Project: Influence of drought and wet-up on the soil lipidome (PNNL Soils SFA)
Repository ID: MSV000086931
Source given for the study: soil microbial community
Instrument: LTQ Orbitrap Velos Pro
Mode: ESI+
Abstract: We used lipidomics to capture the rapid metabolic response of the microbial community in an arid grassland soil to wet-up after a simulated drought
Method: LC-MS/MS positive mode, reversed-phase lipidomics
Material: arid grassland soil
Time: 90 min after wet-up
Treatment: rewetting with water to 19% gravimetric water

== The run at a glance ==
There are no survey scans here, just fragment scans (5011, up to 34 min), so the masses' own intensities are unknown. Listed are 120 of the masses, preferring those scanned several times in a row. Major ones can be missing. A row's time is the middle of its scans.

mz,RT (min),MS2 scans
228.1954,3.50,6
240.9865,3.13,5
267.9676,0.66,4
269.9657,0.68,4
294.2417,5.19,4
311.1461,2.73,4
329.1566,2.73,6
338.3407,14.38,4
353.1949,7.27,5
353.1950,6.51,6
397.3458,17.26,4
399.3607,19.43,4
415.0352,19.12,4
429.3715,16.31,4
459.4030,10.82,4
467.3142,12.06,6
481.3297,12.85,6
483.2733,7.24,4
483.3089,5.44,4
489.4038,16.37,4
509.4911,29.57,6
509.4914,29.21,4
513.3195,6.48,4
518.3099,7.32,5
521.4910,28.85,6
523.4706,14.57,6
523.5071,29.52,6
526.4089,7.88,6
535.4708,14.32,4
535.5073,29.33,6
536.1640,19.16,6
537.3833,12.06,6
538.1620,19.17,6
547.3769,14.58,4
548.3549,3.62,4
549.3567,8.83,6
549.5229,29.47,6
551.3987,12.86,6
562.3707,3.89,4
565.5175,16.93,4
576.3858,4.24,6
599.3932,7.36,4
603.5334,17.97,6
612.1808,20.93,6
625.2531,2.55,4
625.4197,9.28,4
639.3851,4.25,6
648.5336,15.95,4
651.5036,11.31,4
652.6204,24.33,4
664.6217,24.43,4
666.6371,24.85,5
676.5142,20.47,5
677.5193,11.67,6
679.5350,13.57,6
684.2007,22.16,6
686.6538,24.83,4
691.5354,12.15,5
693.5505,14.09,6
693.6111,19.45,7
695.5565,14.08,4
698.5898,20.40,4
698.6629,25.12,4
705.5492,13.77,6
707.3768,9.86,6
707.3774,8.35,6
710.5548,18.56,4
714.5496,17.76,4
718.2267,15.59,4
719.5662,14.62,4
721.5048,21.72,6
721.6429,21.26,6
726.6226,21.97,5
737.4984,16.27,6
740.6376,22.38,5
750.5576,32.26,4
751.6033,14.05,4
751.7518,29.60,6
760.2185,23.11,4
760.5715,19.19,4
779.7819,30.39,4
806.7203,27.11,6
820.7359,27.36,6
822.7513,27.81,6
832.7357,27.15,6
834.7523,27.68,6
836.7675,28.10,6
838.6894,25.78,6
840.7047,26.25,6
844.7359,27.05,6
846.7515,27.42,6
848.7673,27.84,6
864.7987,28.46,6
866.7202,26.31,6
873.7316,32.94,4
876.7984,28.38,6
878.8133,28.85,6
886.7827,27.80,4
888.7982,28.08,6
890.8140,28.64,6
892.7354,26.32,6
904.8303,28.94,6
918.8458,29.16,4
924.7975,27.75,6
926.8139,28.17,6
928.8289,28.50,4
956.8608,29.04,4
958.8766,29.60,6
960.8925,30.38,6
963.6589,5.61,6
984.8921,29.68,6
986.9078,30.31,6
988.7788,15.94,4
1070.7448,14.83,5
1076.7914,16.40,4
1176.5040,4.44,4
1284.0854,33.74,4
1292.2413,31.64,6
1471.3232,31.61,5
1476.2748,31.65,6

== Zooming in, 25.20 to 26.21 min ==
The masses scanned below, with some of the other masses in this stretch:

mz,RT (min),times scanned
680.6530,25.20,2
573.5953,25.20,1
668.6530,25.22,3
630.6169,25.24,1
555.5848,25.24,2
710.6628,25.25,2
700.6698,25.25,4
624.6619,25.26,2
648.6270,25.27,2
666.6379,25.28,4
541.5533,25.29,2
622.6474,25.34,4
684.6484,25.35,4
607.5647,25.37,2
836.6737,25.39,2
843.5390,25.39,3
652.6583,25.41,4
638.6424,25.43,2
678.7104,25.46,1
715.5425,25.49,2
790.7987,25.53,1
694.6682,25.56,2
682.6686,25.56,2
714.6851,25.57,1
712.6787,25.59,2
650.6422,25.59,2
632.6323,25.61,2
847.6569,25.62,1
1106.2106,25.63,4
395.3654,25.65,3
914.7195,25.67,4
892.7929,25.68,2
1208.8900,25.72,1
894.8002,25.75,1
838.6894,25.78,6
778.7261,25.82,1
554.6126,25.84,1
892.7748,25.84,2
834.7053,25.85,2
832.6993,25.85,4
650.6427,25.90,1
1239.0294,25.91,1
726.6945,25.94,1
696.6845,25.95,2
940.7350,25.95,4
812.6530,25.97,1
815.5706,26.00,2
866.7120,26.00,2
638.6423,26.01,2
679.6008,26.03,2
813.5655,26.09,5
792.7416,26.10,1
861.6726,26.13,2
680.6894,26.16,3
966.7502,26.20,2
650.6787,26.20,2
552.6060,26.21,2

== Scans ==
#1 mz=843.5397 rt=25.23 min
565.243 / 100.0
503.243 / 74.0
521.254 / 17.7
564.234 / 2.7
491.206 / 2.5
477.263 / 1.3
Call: Tentative composition C53H71N4O5+. Estimated probability 0.54.
Peak assignments:
  503.243 C32H31N4O2+
  521.254 C32H33N4O3+
  565.243 C33H33N4O5+

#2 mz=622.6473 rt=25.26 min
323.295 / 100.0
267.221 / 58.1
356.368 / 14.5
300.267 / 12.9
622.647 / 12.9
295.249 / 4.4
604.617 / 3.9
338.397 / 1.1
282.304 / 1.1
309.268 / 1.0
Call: Tentative composition C41H84NO2+. This scan alone may not settle the call.

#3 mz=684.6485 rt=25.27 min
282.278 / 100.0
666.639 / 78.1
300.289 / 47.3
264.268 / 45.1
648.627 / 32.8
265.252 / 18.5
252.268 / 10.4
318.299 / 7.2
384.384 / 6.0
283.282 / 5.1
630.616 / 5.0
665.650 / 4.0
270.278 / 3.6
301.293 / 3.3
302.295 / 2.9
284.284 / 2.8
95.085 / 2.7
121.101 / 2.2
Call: Tentatively the lipid Cer 42:0;O4 (C42H85NO5, [M+H]+). Estimated probability 0.52.
Peak assignments:
  252.268 C17H34N+
  264.268 C18H34N+
  265.252 C18H33O+
  282.278 C18H36NO+
  300.289 C18H38NO2+
  318.299 C18H40NO3+
  384.384 C24H50NO2+
  630.616 C42H80NO2+ loss of 3 H2O
  648.627 C42H82NO3+ loss of 2 H2O
  666.639 C42H84NO4+ loss of H2O

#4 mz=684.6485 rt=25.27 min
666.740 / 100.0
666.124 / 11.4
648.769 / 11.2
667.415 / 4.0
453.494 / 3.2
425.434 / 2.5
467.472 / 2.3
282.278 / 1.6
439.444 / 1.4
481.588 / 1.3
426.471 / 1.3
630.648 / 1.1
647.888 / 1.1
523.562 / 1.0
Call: Tentative composition C42H86NO5+. Some main peaks are unassigned, so the spectrum may be mixed.

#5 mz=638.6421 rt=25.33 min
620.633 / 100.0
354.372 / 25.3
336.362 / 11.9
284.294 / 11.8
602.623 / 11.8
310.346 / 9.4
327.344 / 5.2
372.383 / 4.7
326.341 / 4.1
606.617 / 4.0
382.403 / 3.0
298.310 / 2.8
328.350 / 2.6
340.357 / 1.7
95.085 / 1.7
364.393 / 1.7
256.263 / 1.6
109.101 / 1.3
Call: Likely the lipid Cer 41:0;O2 (C41H83NO3, [M+H]+). Estimated probability 0.78.
Peak assignments:
  284.294 C18H38NO+
  310.346 C21H44N+
  326.341 C21H44NO+
  336.362 C23H46N+
  354.372 C23H48NO+
  372.383 C23H50NO2+
  602.623 C41H80NO+ loss of 2 H2O
  606.617 C40H80NO2+ loss of CH4O
  620.633 C41H82NO2+ loss of H2O

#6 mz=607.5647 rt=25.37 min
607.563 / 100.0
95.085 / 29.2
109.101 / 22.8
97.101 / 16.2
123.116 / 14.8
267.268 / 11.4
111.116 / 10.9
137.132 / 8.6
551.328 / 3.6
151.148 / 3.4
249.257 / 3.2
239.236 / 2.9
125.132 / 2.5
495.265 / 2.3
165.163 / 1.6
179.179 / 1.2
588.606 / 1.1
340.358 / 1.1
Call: Composition C39H75O4+; not identified further. Estimated probability 1.00.
Peak assignments:
  95.085 C7H11+
  97.101 C7H13+
  109.101 C8H13+
  111.116 C8H15+
  123.116 C9H15+
  125.132 C9H17+
  137.132 C10H17+
  151.148 C11H19+
  165.163 C12H21+
  179.179 C13H23+
  239.236 C16H31O+
  249.257 C18H33+
  267.268 C18H35O+
  607.563 C39H75O4+ precursor

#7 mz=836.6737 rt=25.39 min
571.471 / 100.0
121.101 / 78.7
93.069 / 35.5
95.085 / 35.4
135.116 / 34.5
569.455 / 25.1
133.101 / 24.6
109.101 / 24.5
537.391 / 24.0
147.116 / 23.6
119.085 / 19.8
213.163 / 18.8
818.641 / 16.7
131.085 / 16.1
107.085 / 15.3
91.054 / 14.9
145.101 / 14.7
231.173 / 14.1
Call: [M+NH4]+ of TG 50:8, C53H86O6 (rule-based lipid annotation).
Peak assignments:
  91.054 C7H7+
  93.069 C7H9+
  95.085 C7H11+
  107.085 C8H11+
  109.101 C8H13+
  119.085 C9H11+
  121.101 C9H13+
  131.085 C10H11+
  133.101 C10H13+
  135.116 C10H15+
  145.101 C11H13+
  147.116 C11H15+
  213.163 C16H21+
  231.173 C16H23O+
  537.391 C35H53O4+
  569.455 C37H61O4+
  571.471 C37H63O4+
  818.641 C53H86O6+•

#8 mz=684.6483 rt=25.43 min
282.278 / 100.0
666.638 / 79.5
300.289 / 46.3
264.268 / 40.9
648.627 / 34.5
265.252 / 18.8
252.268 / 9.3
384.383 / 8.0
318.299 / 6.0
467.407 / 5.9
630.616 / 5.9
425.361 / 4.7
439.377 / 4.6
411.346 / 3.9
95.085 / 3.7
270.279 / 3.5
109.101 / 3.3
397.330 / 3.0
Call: Tentatively the lipid Cer 42:0;O4 (C42H85NO5, [M+H]+). Estimated probability 0.52.
Peak assignments:
  252.268 C17H34N+
  264.268 C18H34N+
  265.252 C18H33O+
  282.278 C18H36NO+
  300.289 C18H38NO2+
  318.299 C18H40NO3+
  384.383 C24H50NO2+
  630.616 C42H80NO2+ loss of 3 H2O
  648.627 C42H82NO3+ loss of 2 H2O
  666.638 C42H84NO4+ loss of H2O

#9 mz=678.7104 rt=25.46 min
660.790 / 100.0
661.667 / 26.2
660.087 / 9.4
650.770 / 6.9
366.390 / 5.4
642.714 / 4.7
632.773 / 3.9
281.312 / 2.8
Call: Reads as inorganic or metal-containing ion. Estimated probability 0.65.

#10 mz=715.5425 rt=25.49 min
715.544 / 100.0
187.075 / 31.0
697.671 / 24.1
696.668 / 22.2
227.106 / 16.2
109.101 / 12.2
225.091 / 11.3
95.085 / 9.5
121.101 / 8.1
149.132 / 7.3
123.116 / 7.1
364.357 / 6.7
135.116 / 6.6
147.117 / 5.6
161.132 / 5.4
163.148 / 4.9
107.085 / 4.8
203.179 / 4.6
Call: Tentative composition C51H71O2+. Estimated probability 0.58.
Peak assignments:
  95.085 C7H11+
  107.085 C8H11+
  109.101 C8H13+
  121.101 C9H13+
  123.116 C9H15+
  135.116 C10H15+
  147.117 C11H15+
  149.132 C11H17+
  161.132 C12H17+
  163.148 C12H19+
  187.075 C12H11O2+
  203.179 C15H23+
  225.091 C15H13O2+
  227.106 C15H15O2+
  715.544 C51H71O2+ precursor

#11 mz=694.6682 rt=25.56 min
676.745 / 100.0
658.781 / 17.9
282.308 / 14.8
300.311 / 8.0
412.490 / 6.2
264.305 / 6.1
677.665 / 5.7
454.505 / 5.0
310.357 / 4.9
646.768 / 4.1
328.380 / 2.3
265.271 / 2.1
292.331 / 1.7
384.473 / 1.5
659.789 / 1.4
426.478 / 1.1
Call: Composition C44H88NO4+; not identified further. This scan alone may not settle the call. Some main peaks are unassigned, so the spectrum may be mixed.

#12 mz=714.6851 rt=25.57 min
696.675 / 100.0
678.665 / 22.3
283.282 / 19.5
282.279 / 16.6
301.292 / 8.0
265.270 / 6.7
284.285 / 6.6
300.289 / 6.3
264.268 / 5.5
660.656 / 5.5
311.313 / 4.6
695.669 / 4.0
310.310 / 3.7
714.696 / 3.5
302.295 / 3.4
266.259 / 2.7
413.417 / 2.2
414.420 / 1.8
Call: Tentative composition C44H90NO5+. What was isolated is the M+2 isotope of that ion.

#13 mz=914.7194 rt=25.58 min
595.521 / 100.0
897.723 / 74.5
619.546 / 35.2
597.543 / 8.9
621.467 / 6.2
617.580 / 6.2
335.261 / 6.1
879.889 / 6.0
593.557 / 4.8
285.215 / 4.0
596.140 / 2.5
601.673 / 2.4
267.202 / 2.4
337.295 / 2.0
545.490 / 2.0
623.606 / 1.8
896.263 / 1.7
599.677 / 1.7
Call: Composition C59H96NO6+; not identified further. This scan alone may not settle the call.

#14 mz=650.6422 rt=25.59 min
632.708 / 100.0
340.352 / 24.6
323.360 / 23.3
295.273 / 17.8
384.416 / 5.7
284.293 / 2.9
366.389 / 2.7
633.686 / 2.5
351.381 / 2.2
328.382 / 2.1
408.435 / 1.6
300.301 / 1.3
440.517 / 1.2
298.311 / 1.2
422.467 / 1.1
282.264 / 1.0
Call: Tentative composition C42H84NO3+. Some main peaks are unassigned, so the spectrum may be mixed.

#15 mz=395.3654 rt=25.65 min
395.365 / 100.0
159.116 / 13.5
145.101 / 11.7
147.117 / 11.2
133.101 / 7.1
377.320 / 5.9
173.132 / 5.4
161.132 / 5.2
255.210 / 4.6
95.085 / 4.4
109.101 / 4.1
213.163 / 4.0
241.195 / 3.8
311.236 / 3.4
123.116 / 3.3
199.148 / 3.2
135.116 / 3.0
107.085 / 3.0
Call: Tentative composition C29H47+. Estimated probability 0.88.
Candidates, with the chance of each:
  Ikshusterol, CCC(CCC(C)C1CCC2C3C(O)C=C4CC(O)CCC4(C)C3CCC12C)C(C)C as [M+H-2H2O]+ 0.19
  Stigmast-4-ene-3,6-diol, CCC(CCC(C)C1CCC2C3CC(O)C4=CC(O)CCC4(C)C3CCC12C)C(C)C as [M+H-2H2O]+ 0.04
  CCC(CCC(C)C1CCC2C3C=CC4=CC=CCC4(C)C3CCC12C)C(C)C as [M+H]+ 0.04
  none of these 0.73
Peak assignments:
  95.085 C7H11+
  107.085 C8H11+
  109.101 C8H13+
  123.116 C9H15+
  133.101 C10H13+
  135.116 C10H15+
  145.101 C11H13+
  147.117 C11H15+
  159.116 C12H15+
  161.132 C12H17+
  173.132 C13H17+
  199.148 C15H19+
  213.163 C16H21+
  241.195 C18H25+
  255.210 C19H27+
  395.365 C29H47+ precursor

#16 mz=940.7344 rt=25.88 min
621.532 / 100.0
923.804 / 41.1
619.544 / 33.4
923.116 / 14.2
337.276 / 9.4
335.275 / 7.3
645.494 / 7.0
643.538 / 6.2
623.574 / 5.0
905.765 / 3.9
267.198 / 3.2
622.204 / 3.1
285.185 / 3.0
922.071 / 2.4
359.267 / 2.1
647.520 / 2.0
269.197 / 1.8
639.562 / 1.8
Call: Tentative composition C61H98NO6+. This scan alone may not settle the call. Estimated probability 0.71.
Peak assignments:
  619.544 C43H71O2+
  621.532 C38H71NO5+•
  623.574 C43H75O2+

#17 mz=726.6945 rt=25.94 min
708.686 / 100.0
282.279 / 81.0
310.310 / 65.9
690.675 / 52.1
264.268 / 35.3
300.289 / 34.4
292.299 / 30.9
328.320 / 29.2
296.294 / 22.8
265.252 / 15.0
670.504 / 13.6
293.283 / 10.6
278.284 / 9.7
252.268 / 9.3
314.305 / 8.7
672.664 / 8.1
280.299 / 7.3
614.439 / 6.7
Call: Likely the lipid Cer 45:0;O4 (C45H91NO5, [M+H]+). Estimated probability 0.89.
Peak assignments:
  252.268 C17H34N+
  264.268 C18H34N+
  265.252 C18H33O+
  278.284 C19H36N+
  280.299 C19H38N+
  282.279 C18H36NO+
  292.299 C20H38N+
  293.283 C20H37O+
  296.294 C19H38NO+
  300.289 C18H38NO2+
  310.310 C20H40NO+
  314.305 C19H40NO2+
  328.320 C20H42NO2+
  672.664 C45H86NO2+ loss of 3 H2O
  690.675 C45H88NO3+ loss of 2 H2O
  708.686 C45H90NO4+ loss of H2O

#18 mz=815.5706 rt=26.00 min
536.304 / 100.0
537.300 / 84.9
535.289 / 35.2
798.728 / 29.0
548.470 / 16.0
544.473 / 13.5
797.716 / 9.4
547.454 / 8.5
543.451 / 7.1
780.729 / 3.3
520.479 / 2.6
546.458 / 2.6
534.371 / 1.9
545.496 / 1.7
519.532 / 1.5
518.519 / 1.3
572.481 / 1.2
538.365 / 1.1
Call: Tentative composition C53H73N4O3+. What was isolated is the M+2 isotope of that ion. Estimated probability 0.67.

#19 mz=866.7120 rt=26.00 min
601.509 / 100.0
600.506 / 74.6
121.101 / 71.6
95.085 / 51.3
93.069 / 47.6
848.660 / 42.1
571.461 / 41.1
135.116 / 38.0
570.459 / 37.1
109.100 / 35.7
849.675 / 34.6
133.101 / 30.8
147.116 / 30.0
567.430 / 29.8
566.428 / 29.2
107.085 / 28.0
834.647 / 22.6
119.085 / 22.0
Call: Tentative composition C55H94NO6+. What was isolated is the M+2 isotope of that ion. Estimated probability 0.64.

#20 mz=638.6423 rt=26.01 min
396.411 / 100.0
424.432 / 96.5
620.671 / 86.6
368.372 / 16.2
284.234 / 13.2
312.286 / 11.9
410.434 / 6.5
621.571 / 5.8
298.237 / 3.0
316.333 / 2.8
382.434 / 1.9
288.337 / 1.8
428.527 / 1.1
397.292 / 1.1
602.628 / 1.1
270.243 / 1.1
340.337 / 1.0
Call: Composition C41H84NO3+; not identified further. This scan alone may not settle the call. Some main peaks are unassigned, so the spectrum may be mixed.

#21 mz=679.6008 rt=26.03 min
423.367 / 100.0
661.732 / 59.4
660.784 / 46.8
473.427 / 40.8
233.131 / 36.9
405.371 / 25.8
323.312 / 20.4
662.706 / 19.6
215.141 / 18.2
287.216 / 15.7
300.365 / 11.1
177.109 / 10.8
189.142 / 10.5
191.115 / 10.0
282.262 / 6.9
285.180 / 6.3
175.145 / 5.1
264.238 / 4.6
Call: Tentative composition C46H79O3+. This scan alone may not settle the call.

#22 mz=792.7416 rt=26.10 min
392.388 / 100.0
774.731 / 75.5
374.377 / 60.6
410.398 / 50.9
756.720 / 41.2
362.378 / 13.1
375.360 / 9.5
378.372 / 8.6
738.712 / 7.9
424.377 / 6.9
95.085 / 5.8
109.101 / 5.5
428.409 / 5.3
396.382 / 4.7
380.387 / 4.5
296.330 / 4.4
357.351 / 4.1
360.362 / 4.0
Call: Tentatively the lipid Cer 50:2;O4 (C50H97NO5, [M+H]+). Estimated probability 0.69.
Peak assignments:
  95.085 C7H11+
  109.101 C8H13+
  296.330 C20H42N+
  357.351 C26H45+
  362.378 C25H48N+
  374.377 C26H48N+
  375.360 C26H47O+
  378.372 C25H48NO+
  380.387 C25H50NO+
  392.388 C26H50NO+
  396.382 C25H50NO2+
  410.398 C26H52NO2+
  424.377 C26H50NO3+
  428.409 C26H54NO3+
  738.712 C50H92NO2+ loss of 3 H2O
  756.720 C50H94NO3+ loss of 2 H2O
  774.731 C50H96NO4+ loss of H2O

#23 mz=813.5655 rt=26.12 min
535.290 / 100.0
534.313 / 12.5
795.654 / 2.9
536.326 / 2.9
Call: Tentative composition C53H73N4O3+. This scan alone may not settle the call.

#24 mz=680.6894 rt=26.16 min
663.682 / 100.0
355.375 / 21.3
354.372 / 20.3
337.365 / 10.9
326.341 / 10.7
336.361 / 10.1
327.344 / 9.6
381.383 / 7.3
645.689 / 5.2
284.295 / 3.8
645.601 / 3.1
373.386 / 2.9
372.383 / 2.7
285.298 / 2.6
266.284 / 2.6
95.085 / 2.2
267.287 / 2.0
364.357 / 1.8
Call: Composition C44H90NO3+; not identified further.

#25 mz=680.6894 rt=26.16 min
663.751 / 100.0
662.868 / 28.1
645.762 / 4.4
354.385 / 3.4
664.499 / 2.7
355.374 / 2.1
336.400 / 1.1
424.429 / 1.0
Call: Reads as inorganic or metal-containing ion. Estimated probability 0.65.

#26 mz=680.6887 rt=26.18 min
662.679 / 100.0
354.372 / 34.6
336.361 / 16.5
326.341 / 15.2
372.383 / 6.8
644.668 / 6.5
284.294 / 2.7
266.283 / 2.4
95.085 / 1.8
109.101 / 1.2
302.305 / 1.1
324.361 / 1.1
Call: Likely the lipid Cer 44:0;O2 (C44H89NO3, [M+H]+). Estimated probability 0.87.
Peak assignments:
  326.341 C21H44NO+
  336.361 C23H46N+
  354.372 C23H48NO+
  372.383 C23H50NO2+
  644.668 C44H86NO+ loss of 2 H2O
  662.679 C44H88NO2+ loss of H2O

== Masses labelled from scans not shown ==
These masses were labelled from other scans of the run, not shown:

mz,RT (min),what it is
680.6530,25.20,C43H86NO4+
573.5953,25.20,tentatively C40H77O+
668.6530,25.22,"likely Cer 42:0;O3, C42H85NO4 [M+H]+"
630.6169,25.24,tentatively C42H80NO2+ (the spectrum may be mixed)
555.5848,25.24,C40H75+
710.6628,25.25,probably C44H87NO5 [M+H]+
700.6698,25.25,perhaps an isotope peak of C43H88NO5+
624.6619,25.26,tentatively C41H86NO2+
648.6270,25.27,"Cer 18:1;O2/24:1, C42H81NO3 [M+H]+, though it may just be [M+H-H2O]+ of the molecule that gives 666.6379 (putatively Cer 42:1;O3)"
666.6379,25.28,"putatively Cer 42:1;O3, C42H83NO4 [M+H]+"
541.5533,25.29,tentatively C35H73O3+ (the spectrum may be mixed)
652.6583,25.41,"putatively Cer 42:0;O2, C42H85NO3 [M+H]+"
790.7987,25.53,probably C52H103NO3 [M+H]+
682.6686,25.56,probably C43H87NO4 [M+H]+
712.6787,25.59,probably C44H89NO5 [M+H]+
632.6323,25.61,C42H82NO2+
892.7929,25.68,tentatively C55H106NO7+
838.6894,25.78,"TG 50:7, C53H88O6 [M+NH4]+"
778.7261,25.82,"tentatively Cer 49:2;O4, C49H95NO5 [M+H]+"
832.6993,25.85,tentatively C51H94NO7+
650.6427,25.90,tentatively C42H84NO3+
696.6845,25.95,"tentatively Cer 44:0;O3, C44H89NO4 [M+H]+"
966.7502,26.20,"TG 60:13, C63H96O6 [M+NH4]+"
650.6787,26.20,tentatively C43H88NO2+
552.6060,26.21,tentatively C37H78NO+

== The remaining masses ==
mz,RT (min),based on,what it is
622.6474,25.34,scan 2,tentatively C41H84NO2+
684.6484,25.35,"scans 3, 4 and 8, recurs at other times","tentatively Cer 42:0;O4, C42H85NO5 [M+H]+ (perhaps background, or a peak's tail)"
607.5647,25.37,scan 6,C39H75O4+
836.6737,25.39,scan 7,"TG 50:8, C53H86O6 [M+NH4]+"
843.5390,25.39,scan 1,tentatively C53H71N4O5+
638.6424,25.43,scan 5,"likely Cer 41:0;O2, C41H83NO3 [M+H]+"
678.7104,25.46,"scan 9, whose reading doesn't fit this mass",not assigned
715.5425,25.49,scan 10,tentatively C51H71O2+
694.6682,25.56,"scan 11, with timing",probably [M+H-H2O]+ of the molecule that gives 712.6787 (C44H89NO5)
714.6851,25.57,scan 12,perhaps an isotope peak of C44H90NO5+
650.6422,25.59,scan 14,tentatively C42H84NO3+ (the spectrum may be mixed)
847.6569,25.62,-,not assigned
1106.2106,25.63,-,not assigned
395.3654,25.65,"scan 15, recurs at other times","tentatively C29H47+ (perhaps background, or a peak's tail)"
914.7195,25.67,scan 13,probably C59H96NO6+
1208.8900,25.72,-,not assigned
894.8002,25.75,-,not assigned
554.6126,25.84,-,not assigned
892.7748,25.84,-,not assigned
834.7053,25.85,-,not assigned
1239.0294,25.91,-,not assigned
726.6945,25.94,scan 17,"likely Cer 45:0;O4, C45H91NO5 [M+H]+"
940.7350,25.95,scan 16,tentatively C61H98NO6+
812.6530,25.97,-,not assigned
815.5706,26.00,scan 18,perhaps an isotope peak of C53H73N4O3+
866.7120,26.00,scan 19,perhaps an isotope peak of C55H94NO6+
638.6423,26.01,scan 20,probably C41H84NO3+ (the spectrum may be mixed)
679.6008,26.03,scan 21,tentatively C46H79O3+
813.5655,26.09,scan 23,tentatively C53H73N4O3+
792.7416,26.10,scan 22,"tentatively Cer 50:2;O4, C50H97NO5 [M+H]+"
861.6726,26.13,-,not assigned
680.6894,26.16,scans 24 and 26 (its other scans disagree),"likely Cer 44:0;O2, C44H89NO3 [M+H]+"

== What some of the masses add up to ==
- At 25.59 min, 2 masses probably come from one molecule, C44H89NO5: 712.6787 [M+H]+ and 694.6682 [M+H-H2O]+.